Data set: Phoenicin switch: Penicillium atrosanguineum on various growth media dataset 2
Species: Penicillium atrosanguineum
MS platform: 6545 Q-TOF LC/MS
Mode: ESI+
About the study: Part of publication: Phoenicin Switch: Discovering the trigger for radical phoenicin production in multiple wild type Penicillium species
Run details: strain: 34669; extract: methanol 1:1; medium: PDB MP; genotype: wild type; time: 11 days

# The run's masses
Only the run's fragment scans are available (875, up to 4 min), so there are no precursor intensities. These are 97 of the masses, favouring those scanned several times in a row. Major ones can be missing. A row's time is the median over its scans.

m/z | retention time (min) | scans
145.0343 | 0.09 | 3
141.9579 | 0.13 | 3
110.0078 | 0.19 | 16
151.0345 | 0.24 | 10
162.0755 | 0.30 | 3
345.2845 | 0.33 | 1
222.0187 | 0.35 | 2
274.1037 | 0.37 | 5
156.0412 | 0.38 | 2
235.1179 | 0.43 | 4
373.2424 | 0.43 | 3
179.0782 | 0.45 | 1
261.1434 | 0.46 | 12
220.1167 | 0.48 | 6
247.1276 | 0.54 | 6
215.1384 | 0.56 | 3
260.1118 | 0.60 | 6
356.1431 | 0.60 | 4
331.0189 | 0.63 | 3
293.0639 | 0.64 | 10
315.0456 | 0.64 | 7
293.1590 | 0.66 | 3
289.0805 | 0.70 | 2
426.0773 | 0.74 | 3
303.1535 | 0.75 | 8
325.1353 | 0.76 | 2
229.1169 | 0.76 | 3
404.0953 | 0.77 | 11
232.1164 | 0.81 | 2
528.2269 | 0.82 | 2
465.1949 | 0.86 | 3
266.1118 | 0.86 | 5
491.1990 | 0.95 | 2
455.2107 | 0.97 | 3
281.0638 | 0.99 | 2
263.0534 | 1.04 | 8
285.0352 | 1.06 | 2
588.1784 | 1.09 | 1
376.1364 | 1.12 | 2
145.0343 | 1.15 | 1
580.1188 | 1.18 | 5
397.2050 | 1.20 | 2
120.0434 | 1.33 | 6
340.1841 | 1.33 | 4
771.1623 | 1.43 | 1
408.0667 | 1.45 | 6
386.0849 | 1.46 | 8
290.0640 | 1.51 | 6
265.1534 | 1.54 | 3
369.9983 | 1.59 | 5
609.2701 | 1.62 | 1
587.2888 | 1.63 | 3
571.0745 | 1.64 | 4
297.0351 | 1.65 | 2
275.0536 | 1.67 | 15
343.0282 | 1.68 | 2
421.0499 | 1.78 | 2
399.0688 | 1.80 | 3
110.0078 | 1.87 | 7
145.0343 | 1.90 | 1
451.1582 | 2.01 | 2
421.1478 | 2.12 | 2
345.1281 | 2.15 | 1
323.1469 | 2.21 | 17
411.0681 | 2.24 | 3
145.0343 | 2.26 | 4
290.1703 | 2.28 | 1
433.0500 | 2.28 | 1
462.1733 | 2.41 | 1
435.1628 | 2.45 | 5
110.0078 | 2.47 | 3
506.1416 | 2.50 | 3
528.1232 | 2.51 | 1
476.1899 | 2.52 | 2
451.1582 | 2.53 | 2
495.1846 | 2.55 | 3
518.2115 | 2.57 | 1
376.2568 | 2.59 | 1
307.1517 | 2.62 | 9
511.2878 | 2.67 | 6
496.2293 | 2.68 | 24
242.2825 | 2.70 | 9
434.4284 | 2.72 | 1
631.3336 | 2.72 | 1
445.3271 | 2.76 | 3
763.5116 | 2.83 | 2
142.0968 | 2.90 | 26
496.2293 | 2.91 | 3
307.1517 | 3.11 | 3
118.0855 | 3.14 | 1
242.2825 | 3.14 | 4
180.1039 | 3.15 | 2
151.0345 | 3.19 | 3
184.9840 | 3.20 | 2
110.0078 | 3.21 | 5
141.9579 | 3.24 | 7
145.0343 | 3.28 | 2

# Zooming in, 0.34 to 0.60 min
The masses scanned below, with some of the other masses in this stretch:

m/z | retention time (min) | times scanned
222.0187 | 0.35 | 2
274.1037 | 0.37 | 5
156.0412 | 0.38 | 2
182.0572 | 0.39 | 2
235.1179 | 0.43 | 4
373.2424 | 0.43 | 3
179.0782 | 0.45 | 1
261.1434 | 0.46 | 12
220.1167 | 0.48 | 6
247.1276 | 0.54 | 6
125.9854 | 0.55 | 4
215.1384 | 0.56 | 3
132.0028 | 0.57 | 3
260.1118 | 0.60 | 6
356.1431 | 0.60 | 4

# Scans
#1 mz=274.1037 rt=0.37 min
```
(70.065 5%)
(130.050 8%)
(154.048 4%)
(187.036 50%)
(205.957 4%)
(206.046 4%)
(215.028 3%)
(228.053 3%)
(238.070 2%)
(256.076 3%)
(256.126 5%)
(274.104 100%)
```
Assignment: Fragments with one fitting formula: 70.065 C4H8N+. Formula candidates: C10H16N3O6+ 0.14.

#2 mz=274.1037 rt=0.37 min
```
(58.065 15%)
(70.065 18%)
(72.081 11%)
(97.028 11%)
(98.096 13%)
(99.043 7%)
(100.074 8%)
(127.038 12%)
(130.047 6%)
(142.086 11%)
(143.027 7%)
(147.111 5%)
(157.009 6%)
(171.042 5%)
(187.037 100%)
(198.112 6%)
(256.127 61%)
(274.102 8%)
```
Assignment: Fragments with one fitting formula: 98.096 C6H12N+, 72.081 C4H10N+, 70.065 C4H8N+, 58.065 C3H8N+. Commonly read as 70.065 (proline immonium), though other structures fit.

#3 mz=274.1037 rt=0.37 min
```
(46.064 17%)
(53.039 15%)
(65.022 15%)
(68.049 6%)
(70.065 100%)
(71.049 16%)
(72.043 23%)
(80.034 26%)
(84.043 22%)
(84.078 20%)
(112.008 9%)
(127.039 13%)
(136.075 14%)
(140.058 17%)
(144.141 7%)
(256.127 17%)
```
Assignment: Fragments with one fitting formula: 72.043 C3H6NO+, 70.065 C4H8N+, 46.064 C2H8N+. Commonly read as 70.065 (proline immonium), though other structures fit. Formula candidates: C10H16N3O6+ 0.28; C8H21NO7P+ 0.09.

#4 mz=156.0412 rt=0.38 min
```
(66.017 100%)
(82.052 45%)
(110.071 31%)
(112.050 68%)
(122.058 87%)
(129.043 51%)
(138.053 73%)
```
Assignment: The ion is C5H6N3O3+. A better scan would help confirm this. Much of the strong signal is not assigned to this ion.

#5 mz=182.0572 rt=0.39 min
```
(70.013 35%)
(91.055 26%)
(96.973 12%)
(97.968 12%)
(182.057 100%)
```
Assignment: The ion is C10H9NNaO+. Another ion of the same compound would help confirm this.

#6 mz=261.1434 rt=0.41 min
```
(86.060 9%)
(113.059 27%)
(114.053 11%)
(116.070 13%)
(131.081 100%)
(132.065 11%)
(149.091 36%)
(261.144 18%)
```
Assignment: [M+H]+ of C11H20N2O5, probably CC(=CC(=O)N(O)CCCC(N)C(=O)O)CCO. Class: Carboxylic acids and derivatives.
Assigned peaks: 261.144: C11H21N2O5+ precursor | 149.091: C5H13N2O3+ | 132.065: C5H10NO3+ | 131.081: C5H11N2O2+ | 116.070: C5H10NO2+ | 114.053: C5H8NO2+ | 113.059: C6H9O2+ | 86.060: C4H8NO+
Possible structures for C11H20N2O5 [M+H]+ (probability): CC(=CC(=O)N(O)CCCC(N)C(=O)O)CCO, p=76% | none of these, p=24%

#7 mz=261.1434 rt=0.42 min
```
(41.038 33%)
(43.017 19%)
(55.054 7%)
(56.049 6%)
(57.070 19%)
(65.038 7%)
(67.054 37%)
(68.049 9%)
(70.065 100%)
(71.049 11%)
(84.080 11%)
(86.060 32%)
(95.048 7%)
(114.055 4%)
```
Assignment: Tentatively CC(=CC(=O)N(O)CCCC(N)C(=O)O)CCO (C11H20N2O5, [M+H]+). Class: Carboxylic acids and derivatives.
Assigned peaks: 114.055: C5H8NO2+ | 95.048: C6H7O+ | 86.060: C4H8NO+ | 84.080: C5H10N+ | 71.049: C4H7O+ | 70.065: C4H8N+ | 68.049: C4H6N+ | 67.054: C5H7+ | 65.038: C5H5+ | 57.070: C4H9+ | 56.049: C3H6N+ | 55.054: C4H7+ | 43.017: C2H3O+ | 41.038: C3H5+
Possible structures for C11H20N2O5 [M+H]+ (probability): CC(=CC(=O)N(O)CCCC(N)C(=O)O)CCO, p=67% | none of these, p=33%

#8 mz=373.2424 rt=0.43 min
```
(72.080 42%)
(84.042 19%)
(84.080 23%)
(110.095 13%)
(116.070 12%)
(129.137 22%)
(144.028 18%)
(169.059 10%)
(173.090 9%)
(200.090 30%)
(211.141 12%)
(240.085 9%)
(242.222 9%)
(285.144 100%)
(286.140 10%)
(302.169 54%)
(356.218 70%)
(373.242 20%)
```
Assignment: C17H33N4O5+; most likely C17H32N4O5 as [M+H]+. No structure assigned. Class: Carboxylic acids and derivatives. A better scan would help confirm this.
Assigned peaks: 373.242: C17H33N4O5+ precursor | 356.218: C17H30N3O5+ (NH3 lost) | 302.169: C13H24N3O5+ (C4H9N lost) | 286.140: C12H20N3O5+ (C5H13N lost) | 285.144: C13H21N2O5+ (C4H12N2 lost) | 242.222: C13H28N3O+ | 211.141: C6H19N4O4+ | 173.090: C7H13N2O3+ | 169.059: C7H9N2O3+ | 129.137: C7H17N2+ | 116.070: C5H10NO2+ | 110.095: C7H12N+ | 84.080: C5H10N+ | 72.080: C4H10N+
Possible structures for C17H32N4O5 [M+H]+ (probability): Kojistatin A, CCC(C)C(NC(=O)C1OC1C(=O)O)C(=O)NCCCCNCCCN, p=15% | CC(C)CC(NC(=O)C1OC1C(=O)O)C(=O)N(CCCN)CCCCN, p=8% | CCC(C)C(NC(=O)C1OC1C(=O)O)C(=O)NCCCNCCCCN (in silico), p=5% | none of these, p=72%

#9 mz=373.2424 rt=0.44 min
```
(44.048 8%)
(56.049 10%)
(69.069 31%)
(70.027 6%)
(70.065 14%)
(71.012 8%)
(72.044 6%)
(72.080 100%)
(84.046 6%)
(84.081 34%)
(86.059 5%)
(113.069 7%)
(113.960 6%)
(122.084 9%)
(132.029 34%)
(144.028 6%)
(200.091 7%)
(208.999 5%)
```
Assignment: Best ion formula, uncertain: C17H33N4O5+. A better scan would help confirm this.
Assigned peaks: 200.091: C9H14NO4+ | 144.028: C5H6NO4+ | 132.029: C4H6NO4+ | 113.069: C5H9N2O+ | 86.059: C4H8NO+ | 84.081: C5H10N+ | 84.046: C4H6NO+ | 72.080: C4H10N+ | 72.044: C3H6NO+ | 71.012: C3H3O2+ | 70.065: C4H8N+ | 69.069: C5H9+ | 56.049: C3H6N+ | 44.048: C2H6N+

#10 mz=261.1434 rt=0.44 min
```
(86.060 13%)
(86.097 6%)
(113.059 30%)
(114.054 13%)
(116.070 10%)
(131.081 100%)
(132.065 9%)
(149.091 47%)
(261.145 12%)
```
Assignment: [M+H]+ of C11H20N2O5, probably CC(=CC(=O)N(O)CCCC(N)C(=O)O)CCO. Class: Carboxylic acids and derivatives.
Assigned peaks: 261.145: C11H21N2O5+ precursor | 149.091: C5H13N2O3+ | 132.065: C5H10NO3+ | 131.081: C5H11N2O2+ | 116.070: C5H10NO2+ | 114.054: C5H8NO2+ | 113.059: C6H9O2+ | 86.097: C5H12N+ | 86.060: C4H8NO+
Possible structures for C11H20N2O5 [M+H]+ (probability): CC(=CC(=O)N(O)CCCC(N)C(=O)O)CCO, p=76% | none of these, p=24%

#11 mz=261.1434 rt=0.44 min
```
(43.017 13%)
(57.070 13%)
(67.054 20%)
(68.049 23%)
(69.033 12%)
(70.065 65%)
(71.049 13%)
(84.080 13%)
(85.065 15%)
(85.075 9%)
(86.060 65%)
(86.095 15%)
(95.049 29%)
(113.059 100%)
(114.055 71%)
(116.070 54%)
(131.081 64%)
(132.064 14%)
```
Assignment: [M+H]+ of C11H20N2O5, probably CC(=CC(=O)N(O)CCCC(N)C(=O)O)CCO. Class: Carboxylic acids and derivatives.
Assigned peaks: 132.064: C5H10NO3+ | 131.081: C5H11N2O2+ | 116.070: C5H10NO2+ | 114.055: C5H8NO2+ | 113.059: C6H9O2+ | 95.049: C6H7O+ | 86.095: C5H12N+ | 86.060: C4H8NO+ | 85.075: C4H9N2+ | 85.065: C5H9O+ | 84.080: C5H10N+ | 71.049: C4H7O+ | 70.065: C4H8N+ | 69.033: C4H5O+ | 68.049: C4H6N+ | 67.054: C5H7+ | 57.070: C4H9+ | 43.017: C2H3O+
Possible structures for C11H20N2O5 [M+H]+ (probability): CC(=CC(=O)N(O)CCCC(N)C(=O)O)CCO, p=77% | none of these, p=23%

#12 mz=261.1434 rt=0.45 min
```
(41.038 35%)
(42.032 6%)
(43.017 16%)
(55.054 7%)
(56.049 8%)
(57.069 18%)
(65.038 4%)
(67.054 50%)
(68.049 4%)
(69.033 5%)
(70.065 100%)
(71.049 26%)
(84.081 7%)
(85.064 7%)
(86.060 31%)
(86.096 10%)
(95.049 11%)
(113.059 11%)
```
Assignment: Best ion formula, uncertain: C11H21N2O5+. Another ion of the same compound would help confirm this.
Assigned peaks: 113.059: C6H9O2+ | 95.049: C6H7O+ | 86.096: C5H12N+ | 86.060: C4H8NO+ | 85.064: C5H9O+ | 84.081: C5H10N+ | 71.049: C4H7O+ | 70.065: C4H8N+ | 69.033: C4H5O+ | 68.049: C4H6N+ | 67.054: C5H7+ | 65.038: C5H5+ | 57.069: C4H9+ | 56.049: C3H6N+ | 55.054: C4H7+ | 43.017: C2H3O+ | 42.032: C2H4N+ | 41.038: C3H5+

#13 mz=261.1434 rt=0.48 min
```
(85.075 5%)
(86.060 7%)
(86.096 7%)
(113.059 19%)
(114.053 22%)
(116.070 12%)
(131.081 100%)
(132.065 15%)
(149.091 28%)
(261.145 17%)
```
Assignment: [M+H]+ of C11H20N2O5, probably CC(=CC(=O)N(O)CCCC(N)C(=O)O)CCO. Class: Carboxylic acids and derivatives.
Assigned peaks: 261.145: C11H21N2O5+ precursor | 149.091: C5H13N2O3+ | 132.065: C5H10NO3+ | 131.081: C5H11N2O2+ | 116.070: C5H10NO2+ | 114.053: C5H8NO2+ | 113.059: C6H9O2+ | 86.096: C5H12N+ | 86.060: C4H8NO+ | 85.075: C4H9N2+
Possible structures for C11H20N2O5 [M+H]+ (probability): CC(=CC(=O)N(O)CCCC(N)C(=O)O)CCO, p=76% | none of these, p=24%

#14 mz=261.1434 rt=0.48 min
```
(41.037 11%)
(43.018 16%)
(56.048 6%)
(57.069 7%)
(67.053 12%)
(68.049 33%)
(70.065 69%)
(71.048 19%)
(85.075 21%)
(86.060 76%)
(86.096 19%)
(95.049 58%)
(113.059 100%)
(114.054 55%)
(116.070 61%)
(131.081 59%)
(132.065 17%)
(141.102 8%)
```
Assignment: [M+H]+ of C11H20N2O5, probably CC(=CC(=O)N(O)CCCC(N)C(=O)O)CCO. Class: Carboxylic acids and derivatives.
Assigned peaks: 141.102: C7H13N2O+ | 132.065: C5H10NO3+ | 131.081: C5H11N2O2+ | 116.070: C5H10NO2+ | 114.054: C5H8NO2+ | 113.059: C6H9O2+ | 95.049: C6H7O+ | 86.096: C5H12N+ | 86.060: C4H8NO+ | 85.075: C4H9N2+ | 71.048: C4H7O+ | 70.065: C4H8N+ | 68.049: C4H6N+ | 67.053: C5H7+ | 57.069: C4H9+ | 56.048: C3H6N+ | 43.018: C2H3O+ | 41.037: C3H5+
Possible structures for C11H20N2O5 [M+H]+ (probability): CC(=CC(=O)N(O)CCCC(N)C(=O)O)CCO, p=76% | none of these, p=24%

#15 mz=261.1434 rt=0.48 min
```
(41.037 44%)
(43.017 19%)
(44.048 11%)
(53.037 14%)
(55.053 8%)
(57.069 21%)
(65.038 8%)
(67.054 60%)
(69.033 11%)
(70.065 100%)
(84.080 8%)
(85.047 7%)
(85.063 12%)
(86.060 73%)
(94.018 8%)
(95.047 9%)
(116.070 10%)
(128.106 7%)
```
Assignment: Tentatively CC(=CC(=O)N(O)CCCC(N)C(=O)O)CCO (C11H20N2O5, [M+H]+). Class: Carboxylic acids and derivatives.
Assigned peaks: 128.106: C7H14NO+ | 116.070: C5H10NO2+ | 95.047: C6H7O+ | 86.060: C4H8NO+ | 85.063: C5H9O+ | 84.080: C5H10N+ | 70.065: C4H8N+ | 69.033: C4H5O+ | 67.054: C5H7+ | 65.038: C5H5+ | 57.069: C4H9+ | 55.053: C4H7+ | 53.037: C4H5+ | 44.048: C2H6N+ | 43.017: C2H3O+ | 41.037: C3H5+
Possible structures for C11H20N2O5 [M+H]+ (probability): CC(=CC(=O)N(O)CCCC(N)C(=O)O)CCO, p=65% | none of these, p=35%

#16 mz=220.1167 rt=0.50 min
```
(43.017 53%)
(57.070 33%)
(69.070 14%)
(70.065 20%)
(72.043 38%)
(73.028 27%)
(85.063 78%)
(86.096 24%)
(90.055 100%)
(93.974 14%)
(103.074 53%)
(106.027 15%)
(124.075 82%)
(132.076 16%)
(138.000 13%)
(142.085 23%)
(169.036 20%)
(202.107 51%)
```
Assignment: [M+H]+ of C9H17NO5, probably pantothenic acid, CC(C)(CO)C(O)C(=O)NCCC(=O)O.
Assigned peaks: 202.107: C9H16NO4+ (H2O lost) | 142.085: C7H12NO2+ (C2H6O3 lost) | 124.075: C7H10NO+ | 106.027: C6H4NO+ | 103.074: C5H11O2+ | 90.055: C3H8NO2+ | 86.096: C5H12N+ | 85.063: C5H9O+ | 73.028: C3H5O2+ | 72.043: C3H6NO+ | 70.065: C4H8N+ | 69.070: C5H9+ | 57.070: C4H9+ | 43.017: C2H3O+
Possible structures for C9H17NO5 [M+H]+ (probability): pantothenic acid, CC(C)(CO)C(O)C(=O)NCCC(=O)O, p=80% | 3-[(2,4-dihydroxy-4-methylpentanoyl)amino]propanoic acid, CC(C)(O)CC(O)C(=O)NCCC(=O)O, p=4% | none of these, p=16%

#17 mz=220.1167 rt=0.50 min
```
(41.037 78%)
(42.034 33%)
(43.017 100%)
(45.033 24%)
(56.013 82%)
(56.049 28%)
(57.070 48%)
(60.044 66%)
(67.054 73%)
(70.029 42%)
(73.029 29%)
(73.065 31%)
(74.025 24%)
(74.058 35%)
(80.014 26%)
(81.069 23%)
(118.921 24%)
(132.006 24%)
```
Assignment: [M+H]+ of C9H17NO5, probably pantothenic acid, CC(C)(CO)C(O)C(=O)NCCC(=O)O. A better scan would help confirm this.
Assigned peaks: 81.069: C6H9+ | 80.014: C4H2NO+ | 74.025: C2H4NO2+ | 73.065: C4H9O+ | 73.029: C3H5O2+ | 70.029: C3H4NO+ | 67.054: C5H7+ | 60.044: C2H6NO+ | 57.070: C4H9+ | 56.049: C3H6N+ | 56.013: C2H2NO+ | 45.033: C2H5O+ | 43.017: C2H3O+ | 42.034: C2H4N+ | 41.037: C3H5+
Possible structures for C9H17NO5 [M+H]+ (probability): pantothenic acid, CC(C)(CO)C(O)C(=O)NCCC(=O)O, p=80% | 3-[(3,5-dihydroxy-3-methylpentanoyl)amino]propanoic acid, CC(O)(CCO)CC(=O)NCCC(=O)O, p=3% | none of these, p=17%

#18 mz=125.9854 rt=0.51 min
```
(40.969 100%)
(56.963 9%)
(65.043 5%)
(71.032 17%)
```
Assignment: Likely inorganic or metal-containing ion. A better scan would help confirm this.

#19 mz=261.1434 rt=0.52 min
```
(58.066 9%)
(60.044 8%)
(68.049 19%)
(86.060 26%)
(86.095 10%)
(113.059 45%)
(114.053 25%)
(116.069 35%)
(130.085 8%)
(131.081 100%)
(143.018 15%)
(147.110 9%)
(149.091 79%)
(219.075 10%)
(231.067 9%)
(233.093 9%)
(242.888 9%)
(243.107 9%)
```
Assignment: Tentatively CC(=CC(=O)N(O)CCCC(N)C(=O)O)CCO (C11H20N2O5, [M+H]+). Class: Carboxylic acids and derivatives.
Assigned peaks: 149.091: C5H13N2O3+ | 131.081: C5H11N2O2+ | 130.085: C6H12NO2+ | 116.069: C5H10NO2+ | 114.053: C5H8NO2+ | 113.059: C6H9O2+ | 86.095: C5H12N+ | 86.060: C4H8NO+ | 68.049: C4H6N+ | 60.044: C2H6NO+ | 58.066: C3H8N+
Possible structures for C11H20N2O5 [M+H]+ (probability): CC(=CC(=O)N(O)CCCC(N)C(=O)O)CCO, p=59% | none of these, p=41%

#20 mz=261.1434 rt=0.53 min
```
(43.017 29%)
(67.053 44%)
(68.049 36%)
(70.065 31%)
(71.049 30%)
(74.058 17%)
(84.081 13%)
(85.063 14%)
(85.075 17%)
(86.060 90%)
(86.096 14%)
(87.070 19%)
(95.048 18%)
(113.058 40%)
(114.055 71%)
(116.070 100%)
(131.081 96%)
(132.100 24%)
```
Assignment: [M+H]+ of C11H20N2O5, probably CC(=CC(=O)N(O)CCCC(N)C(=O)O)CCO. Class: Carboxylic acids and derivatives.
Assigned peaks: 132.100: C6H14NO2+ | 131.081: C5H11N2O2+ | 116.070: C5H10NO2+ | 114.055: C5H8NO2+ | 113.058: C6H9O2+ | 95.048: C6H7O+ | 86.096: C5H12N+ | 86.060: C4H8NO+ | 85.075: C4H9N2+ | 85.063: C5H9O+ | 84.081: C5H10N+ | 71.049: C4H7O+ | 70.065: C4H8N+ | 68.049: C4H6N+ | 67.053: C5H7+ | 43.017: C2H3O+
Possible structures for C11H20N2O5 [M+H]+ (probability): CC(=CC(=O)N(O)CCCC(N)C(=O)O)CCO, p=75% | none of these, p=25%

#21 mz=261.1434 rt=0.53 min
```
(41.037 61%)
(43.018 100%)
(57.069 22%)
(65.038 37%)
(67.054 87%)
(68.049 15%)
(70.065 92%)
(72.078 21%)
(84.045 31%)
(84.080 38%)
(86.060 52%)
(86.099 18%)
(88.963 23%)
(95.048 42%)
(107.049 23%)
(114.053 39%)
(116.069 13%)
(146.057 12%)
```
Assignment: Tentatively CC(=CC(=O)N(O)CCCC(N)C(=O)O)CCO (C11H20N2O5, [M+H]+). Class: Carboxylic acids and derivatives.
Assigned peaks: 116.069: C5H10NO2+ | 107.049: C7H7O+ | 95.048: C6H7O+ | 86.060: C4H8NO+ | 84.080: C5H10N+ | 84.045: C4H6NO+ | 70.065: C4H8N+ | 68.049: C4H6N+ | 67.054: C5H7+ | 65.038: C5H5+ | 57.069: C4H9+ | 43.018: C2H3O+ | 41.037: C3H5+
Possible structures for C11H20N2O5 [M+H]+ (probability): CC(=CC(=O)N(O)CCCC(N)C(=O)O)CCO, p=64% | none of these, p=36%

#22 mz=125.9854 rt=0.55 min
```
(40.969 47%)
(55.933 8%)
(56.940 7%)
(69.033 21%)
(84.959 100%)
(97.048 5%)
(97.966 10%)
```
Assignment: Likely inorganic or metal-containing ion.

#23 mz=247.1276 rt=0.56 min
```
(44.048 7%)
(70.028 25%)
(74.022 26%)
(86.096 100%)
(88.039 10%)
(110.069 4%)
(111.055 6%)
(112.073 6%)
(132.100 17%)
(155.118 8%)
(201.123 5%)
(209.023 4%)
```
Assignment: C10H19N2O5+; most likely C10H18N2O5 as [M+H]+. No structure assigned. A better scan would help confirm this.
Assigned peaks: 201.123: C9H17N2O3+ (CH2O2 lost) | 155.118: C8H15N2O+ (C2H4O4 lost) | 132.100: C6H14NO2+ | 111.055: C5H7N2O+ | 88.039: C3H6NO2+ | 86.096: C5H12N+ | 74.022: C2H4NO2+ | 70.028: C3H4NO+ | 44.048: C2H6N+
Possible structures for C10H18N2O5 [M+H]+ (probability): beta-Aspartylleucine, CC(C)CC(NC(=O)CC(N)C(=O)O)C(=O)O, p=38% | Asp-Ile, CCC(C)C(NC(=O)C(N)CC(=O)O)C(=O)O, p=3% | none of these, p=59%

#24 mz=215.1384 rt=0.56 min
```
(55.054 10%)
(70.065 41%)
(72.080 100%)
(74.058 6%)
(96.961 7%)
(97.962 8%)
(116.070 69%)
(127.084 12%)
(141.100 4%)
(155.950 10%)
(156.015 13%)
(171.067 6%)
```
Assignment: Likely Valylproline, CC(C)C(N)C(=O)N1CCCC1C(=O)O or a close isomer (C10H18N2O3, [M+H]+). Class: Carboxylic acids and derivatives.
Assigned peaks: 141.100: C7H13N2O+ (C3H6O2 lost) | 127.084: C6H11N2O+ (C4H8O2 lost) | 116.070: C5H10NO2+ (C5H9NO lost) | 72.080: C4H10N+ | 70.065: C4H8N+ | 55.054: C4H7+

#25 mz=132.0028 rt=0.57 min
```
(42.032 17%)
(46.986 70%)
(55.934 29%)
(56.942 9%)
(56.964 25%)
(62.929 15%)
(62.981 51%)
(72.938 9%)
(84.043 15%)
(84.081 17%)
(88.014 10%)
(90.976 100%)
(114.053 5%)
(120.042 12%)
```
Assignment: Likely inorganic or metal-containing ion.

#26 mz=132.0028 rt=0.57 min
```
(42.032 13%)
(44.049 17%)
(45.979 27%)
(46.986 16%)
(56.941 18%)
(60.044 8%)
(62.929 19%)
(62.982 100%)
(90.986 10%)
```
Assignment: Likely inorganic or metal-containing ion.

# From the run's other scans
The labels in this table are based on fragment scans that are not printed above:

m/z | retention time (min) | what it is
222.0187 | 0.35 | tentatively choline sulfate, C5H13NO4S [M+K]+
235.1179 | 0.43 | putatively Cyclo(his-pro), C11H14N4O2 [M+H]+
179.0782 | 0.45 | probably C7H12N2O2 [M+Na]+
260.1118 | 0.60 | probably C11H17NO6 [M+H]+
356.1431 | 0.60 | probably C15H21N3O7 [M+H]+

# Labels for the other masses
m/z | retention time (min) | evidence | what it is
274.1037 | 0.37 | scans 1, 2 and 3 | no label
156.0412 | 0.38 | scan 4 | probably C5H6N3O3+ (the spectrum may be mixed)
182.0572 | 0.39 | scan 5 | probably C10H9NNaO+
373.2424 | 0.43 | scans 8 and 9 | probably C17H32N4O5 [M+H]+
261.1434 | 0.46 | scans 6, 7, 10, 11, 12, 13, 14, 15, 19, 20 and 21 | likely CC(=CC(=O)N(O)CCCC(N)C(=O)O)CCO, C11H20N2O5 [M+H]+
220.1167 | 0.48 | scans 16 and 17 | likely pantothenic acid, C9H17NO5 [M+H]+
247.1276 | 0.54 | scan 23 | probably C10H18N2O5 [M+H]+
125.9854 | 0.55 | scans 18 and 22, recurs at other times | probably an inorganic or metal-containing ion (perhaps background, or a peak's tail)
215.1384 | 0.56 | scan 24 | likely Valylproline or an isomer, C10H18N2O3 [M+H]+
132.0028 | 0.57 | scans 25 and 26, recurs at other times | probably an inorganic or metal-containing ion (perhaps background, or a peak's tail)